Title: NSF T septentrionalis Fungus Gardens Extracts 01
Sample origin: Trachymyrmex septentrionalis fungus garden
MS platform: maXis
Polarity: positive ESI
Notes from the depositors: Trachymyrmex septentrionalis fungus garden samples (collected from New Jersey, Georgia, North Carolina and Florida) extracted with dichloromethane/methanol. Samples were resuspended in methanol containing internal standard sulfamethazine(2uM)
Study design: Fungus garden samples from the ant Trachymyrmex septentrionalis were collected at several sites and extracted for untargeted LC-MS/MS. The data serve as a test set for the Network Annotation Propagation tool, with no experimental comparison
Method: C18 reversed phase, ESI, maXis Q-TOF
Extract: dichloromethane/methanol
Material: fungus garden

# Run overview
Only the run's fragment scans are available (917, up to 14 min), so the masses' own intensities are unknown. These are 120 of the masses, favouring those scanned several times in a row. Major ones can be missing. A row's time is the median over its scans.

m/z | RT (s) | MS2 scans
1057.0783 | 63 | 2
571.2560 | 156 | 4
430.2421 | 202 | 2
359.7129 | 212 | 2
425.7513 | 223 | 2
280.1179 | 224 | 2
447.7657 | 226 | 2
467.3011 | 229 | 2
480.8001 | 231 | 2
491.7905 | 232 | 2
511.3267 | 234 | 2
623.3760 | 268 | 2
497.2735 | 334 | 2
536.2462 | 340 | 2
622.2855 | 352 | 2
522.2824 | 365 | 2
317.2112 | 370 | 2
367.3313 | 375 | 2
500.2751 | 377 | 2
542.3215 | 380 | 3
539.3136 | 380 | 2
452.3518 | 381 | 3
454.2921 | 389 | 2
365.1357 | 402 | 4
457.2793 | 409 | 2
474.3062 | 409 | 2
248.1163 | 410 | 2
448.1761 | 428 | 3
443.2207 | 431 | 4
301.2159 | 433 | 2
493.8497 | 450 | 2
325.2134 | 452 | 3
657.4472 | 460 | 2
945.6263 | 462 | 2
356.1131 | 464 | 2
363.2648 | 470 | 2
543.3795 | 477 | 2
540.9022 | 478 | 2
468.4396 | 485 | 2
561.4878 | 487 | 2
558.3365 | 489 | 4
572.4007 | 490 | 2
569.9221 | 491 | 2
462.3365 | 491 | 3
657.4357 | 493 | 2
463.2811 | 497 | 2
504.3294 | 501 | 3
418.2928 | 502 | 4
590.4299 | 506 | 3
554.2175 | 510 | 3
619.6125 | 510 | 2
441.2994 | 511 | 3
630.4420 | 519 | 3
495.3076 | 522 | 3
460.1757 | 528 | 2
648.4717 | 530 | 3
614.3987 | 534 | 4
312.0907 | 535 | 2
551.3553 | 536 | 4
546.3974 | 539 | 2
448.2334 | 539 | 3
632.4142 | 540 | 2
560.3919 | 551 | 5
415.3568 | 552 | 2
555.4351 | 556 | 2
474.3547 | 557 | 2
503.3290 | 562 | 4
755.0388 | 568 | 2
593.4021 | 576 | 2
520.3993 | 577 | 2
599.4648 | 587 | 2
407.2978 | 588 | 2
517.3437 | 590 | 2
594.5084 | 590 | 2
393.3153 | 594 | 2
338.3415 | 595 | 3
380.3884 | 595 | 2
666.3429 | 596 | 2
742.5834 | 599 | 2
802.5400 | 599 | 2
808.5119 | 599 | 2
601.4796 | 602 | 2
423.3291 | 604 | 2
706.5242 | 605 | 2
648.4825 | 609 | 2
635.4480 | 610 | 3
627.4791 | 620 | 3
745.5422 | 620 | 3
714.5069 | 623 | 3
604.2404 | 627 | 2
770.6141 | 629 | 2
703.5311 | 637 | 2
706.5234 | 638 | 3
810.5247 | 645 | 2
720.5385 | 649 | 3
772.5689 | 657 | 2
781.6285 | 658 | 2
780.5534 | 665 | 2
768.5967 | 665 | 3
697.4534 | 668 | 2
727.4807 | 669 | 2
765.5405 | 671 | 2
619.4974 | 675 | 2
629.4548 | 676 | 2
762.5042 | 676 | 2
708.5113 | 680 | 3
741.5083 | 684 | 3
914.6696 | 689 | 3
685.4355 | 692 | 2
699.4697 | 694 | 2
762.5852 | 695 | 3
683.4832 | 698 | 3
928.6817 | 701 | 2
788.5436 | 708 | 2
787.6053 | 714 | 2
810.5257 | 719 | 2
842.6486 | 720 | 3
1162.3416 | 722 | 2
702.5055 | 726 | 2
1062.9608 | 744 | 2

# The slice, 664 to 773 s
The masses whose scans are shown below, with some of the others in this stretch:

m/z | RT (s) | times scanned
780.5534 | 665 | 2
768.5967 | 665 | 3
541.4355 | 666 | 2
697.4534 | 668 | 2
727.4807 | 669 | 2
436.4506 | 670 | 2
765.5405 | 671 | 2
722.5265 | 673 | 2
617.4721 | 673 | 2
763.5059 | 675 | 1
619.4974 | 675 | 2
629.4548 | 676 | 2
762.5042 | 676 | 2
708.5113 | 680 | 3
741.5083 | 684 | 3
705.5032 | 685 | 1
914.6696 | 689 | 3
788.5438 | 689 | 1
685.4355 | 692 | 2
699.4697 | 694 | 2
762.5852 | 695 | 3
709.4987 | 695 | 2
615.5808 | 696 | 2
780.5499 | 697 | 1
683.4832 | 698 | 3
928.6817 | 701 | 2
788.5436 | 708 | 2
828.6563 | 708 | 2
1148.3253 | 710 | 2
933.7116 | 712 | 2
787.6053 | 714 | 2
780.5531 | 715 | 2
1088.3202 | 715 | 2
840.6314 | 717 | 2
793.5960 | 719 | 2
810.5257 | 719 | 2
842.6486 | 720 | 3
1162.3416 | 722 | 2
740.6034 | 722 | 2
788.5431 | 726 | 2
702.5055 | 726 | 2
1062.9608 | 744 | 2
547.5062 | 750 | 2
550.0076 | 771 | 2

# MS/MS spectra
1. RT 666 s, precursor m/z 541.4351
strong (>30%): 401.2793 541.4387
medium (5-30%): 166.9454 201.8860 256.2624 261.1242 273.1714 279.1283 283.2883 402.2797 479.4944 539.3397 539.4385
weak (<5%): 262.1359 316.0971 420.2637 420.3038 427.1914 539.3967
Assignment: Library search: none. Formula candidates: C34H57N2O3+, score 0.18.

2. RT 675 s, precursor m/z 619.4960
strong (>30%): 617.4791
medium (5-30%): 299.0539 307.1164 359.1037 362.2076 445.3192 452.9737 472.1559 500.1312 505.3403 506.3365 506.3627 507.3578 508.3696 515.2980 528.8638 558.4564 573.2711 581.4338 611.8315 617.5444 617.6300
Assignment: Ion formula probably C38H67O6+. This scan alone may not settle the call.

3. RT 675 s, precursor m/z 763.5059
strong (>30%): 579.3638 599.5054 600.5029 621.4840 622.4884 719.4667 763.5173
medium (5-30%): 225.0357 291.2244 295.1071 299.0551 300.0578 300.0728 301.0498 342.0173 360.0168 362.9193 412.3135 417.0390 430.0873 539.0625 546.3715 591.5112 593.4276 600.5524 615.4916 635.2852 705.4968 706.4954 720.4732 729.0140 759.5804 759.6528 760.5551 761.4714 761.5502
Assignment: Ion formula probably C41H74NNaO8P+. What was isolated is the M+1 isotope of that ion.

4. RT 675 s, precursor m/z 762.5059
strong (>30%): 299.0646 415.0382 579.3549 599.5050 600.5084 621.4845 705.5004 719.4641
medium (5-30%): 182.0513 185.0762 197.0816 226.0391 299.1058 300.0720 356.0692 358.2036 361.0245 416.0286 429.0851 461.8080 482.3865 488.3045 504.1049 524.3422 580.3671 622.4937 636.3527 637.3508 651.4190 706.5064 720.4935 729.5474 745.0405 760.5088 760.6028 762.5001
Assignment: Ion formula probably C43H73NO8P+.

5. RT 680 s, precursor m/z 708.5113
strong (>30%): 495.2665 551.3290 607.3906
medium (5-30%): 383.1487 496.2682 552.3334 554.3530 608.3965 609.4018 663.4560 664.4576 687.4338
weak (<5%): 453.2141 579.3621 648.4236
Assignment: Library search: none. Formula candidates: C44H71NO4P+, score 0.09. Losses from the precursor: C2H7N to 663.4560.

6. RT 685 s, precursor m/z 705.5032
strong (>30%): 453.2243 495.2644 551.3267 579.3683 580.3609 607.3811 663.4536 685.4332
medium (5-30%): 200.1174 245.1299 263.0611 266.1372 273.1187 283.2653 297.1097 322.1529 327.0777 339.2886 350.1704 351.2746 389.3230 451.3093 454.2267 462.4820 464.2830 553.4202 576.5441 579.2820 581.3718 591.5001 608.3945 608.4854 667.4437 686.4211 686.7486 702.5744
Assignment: Ion formula probably C45H70O4P+. This scan alone may not settle the call.

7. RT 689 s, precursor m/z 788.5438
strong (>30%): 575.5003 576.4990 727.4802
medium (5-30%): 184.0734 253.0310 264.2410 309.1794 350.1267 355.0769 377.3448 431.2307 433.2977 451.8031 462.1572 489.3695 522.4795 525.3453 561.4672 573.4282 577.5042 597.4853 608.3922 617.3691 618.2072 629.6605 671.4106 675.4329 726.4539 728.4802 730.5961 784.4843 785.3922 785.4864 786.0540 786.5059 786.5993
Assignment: A weak lead: PS 36:2, C42H78NO10P, [M+H]+. Confidence 0.57.
Peak formulas, by exact mass: 184.0734: C5H15NO4P+; 253.0310: C4H14O10P+; 355.0769: C12H20O10P+; 489.3695: C27H54O5P+; 561.4672: C39H61O2+; 573.4282: C32H62O6P+; 575.5003: C37H67O4+; 576.4990: C36H66NO4+; 608.3922: C30H59NO9P+; 727.4802: C39H70NO9P+•

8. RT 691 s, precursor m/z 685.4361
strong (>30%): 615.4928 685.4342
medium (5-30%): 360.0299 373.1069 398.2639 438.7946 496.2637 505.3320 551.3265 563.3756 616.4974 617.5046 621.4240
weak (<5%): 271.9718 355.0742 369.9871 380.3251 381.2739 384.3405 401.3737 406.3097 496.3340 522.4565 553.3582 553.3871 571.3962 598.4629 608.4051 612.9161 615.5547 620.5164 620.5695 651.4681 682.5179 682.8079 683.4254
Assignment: Composition C42H63NaO4P+; not identified further. This ion alone may not settle the call.

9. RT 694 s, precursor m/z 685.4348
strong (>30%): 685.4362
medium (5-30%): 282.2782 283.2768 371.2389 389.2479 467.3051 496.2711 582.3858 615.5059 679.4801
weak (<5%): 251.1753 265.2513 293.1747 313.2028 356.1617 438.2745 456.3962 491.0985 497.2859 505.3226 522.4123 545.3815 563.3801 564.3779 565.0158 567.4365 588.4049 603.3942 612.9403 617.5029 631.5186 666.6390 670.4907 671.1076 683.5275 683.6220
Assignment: Composition C42H63NaO4P+; not identified further. This ion alone may not settle the call.

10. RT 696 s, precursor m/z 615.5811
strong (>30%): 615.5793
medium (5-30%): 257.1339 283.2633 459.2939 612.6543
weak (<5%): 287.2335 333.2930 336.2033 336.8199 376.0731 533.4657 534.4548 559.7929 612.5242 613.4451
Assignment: Ion formula probably C38H76N2NaO2+. This ion alone may not settle the call.

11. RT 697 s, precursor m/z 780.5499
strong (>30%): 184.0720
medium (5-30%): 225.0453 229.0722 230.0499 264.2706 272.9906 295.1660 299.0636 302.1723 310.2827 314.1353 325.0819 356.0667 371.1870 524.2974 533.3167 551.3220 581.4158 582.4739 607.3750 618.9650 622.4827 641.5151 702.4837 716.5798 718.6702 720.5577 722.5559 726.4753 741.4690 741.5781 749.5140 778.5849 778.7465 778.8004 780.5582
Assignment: Ion formula probably C42H80NNaO8P+. This scan alone may not settle the call. Confidence 0.86.
Peak formulas, by exact mass: 581.4158: C30H62O8P+; 607.3750: C32H57NaO7P+; 641.5151: C41H69O5+; 780.5582: C42H80NNaO8P+ (precursor)

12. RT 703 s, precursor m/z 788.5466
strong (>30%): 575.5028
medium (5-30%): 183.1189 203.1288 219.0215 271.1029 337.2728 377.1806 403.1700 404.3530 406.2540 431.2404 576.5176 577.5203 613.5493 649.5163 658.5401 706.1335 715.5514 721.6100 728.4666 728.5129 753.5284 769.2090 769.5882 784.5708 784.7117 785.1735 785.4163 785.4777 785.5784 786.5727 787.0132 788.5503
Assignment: Ion formula probably C42H79NO10P+. This scan alone may not settle the call.

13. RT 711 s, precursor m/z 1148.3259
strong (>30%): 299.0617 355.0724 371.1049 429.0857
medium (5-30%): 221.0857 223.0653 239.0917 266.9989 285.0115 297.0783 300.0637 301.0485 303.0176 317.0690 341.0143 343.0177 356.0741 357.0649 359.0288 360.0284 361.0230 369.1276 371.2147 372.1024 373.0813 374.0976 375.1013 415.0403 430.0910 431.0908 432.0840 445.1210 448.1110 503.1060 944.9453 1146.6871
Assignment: Reads as siloxane background ion. Confidence 0.95.

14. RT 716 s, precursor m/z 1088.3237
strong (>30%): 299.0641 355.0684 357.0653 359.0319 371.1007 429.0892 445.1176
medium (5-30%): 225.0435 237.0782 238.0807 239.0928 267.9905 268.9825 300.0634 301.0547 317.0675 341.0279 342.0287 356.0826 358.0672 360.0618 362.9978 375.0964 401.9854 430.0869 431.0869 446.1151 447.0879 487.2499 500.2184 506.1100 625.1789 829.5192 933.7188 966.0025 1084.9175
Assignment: Reads as siloxane background ion. This scan alone may not settle the call. Confidence 0.93.

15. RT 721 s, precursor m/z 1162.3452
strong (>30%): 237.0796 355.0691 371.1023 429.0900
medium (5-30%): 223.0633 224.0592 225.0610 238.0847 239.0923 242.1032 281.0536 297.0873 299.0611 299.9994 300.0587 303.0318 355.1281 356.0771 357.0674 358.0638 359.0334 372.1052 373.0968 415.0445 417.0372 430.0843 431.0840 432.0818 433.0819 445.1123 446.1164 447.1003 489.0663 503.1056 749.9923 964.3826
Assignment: Reads as siloxane background ion. This scan alone may not settle the call. Confidence 0.93.

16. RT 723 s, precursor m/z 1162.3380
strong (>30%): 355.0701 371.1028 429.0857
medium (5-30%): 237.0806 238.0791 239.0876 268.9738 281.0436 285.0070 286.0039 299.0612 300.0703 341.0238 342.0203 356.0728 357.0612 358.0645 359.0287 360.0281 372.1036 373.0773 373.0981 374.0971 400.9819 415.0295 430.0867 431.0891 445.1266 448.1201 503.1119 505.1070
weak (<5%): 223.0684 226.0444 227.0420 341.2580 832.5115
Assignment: Reads as siloxane background ion. This scan alone may not settle the call. Confidence 0.93.

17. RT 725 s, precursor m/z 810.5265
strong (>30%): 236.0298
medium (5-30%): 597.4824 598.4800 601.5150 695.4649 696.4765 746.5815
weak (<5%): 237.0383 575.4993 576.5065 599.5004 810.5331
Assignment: C42H78NNaO10P+; most likely C42H78NO10P as [M+Na]+. No structure assigned. Confidence 0.89. Likely class: Glycerophospholipids.
Peak formulas, by exact mass: 236.0298: C5H12NNaO6P+; 237.0383: C11H9O6+; 575.4993: C35H68NaO4+; 601.5150: C37H70NaO4+; 696.4765: C33H72NNaO10P+; 810.5331: C42H78NNaO10P+ (precursor)

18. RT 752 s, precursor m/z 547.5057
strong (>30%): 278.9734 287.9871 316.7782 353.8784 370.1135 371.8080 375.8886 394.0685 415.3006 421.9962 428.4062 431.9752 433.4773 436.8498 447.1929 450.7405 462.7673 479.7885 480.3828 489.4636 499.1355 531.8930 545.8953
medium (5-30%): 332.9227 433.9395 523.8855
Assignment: Reads as inorganic or metal-containing ion. Confidence 0.65.

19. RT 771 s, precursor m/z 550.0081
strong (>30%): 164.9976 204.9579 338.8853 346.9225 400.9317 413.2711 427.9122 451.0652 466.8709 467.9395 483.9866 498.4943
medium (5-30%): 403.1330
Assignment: Reads as inorganic or metal-containing ion. Confidence 0.65.

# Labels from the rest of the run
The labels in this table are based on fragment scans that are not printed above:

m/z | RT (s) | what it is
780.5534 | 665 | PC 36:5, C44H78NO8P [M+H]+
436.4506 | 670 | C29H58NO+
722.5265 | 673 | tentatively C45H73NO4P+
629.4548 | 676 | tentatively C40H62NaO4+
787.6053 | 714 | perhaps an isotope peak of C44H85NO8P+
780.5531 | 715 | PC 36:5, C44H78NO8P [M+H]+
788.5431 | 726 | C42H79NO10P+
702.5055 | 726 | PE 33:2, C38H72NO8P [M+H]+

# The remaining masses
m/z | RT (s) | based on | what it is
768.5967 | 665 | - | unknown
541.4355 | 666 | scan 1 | unknown
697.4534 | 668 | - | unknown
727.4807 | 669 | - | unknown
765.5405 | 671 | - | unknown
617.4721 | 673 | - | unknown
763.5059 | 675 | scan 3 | perhaps an isotope peak of C41H74NNaO8P+
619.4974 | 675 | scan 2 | tentatively C38H67O6+
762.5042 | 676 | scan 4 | tentatively C43H73NO8P+
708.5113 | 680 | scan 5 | unknown
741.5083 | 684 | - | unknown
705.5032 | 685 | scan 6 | tentatively C45H70O4P+
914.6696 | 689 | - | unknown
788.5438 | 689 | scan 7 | tentatively PS 36:2, C42H78NO10P [M+H]+
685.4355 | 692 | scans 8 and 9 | probably C42H63NaO4P+
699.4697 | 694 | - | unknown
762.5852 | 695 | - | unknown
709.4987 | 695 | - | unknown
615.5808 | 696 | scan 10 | tentatively C38H76N2NaO2+
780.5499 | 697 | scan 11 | tentatively C42H80NNaO8P+
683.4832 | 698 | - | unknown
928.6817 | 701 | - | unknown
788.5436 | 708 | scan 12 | tentatively C42H79NO10P+
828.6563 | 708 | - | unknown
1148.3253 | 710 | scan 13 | probably a siloxane background ion
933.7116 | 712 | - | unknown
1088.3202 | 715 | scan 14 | probably a siloxane background ion
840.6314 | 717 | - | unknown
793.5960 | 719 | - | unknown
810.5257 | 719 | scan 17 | probably C42H78NO10P [M+Na]+
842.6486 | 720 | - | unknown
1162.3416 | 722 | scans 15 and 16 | probably a siloxane background ion
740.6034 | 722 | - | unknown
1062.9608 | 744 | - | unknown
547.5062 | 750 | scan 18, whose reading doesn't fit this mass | unknown
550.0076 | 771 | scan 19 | probably an inorganic or metal-containing ion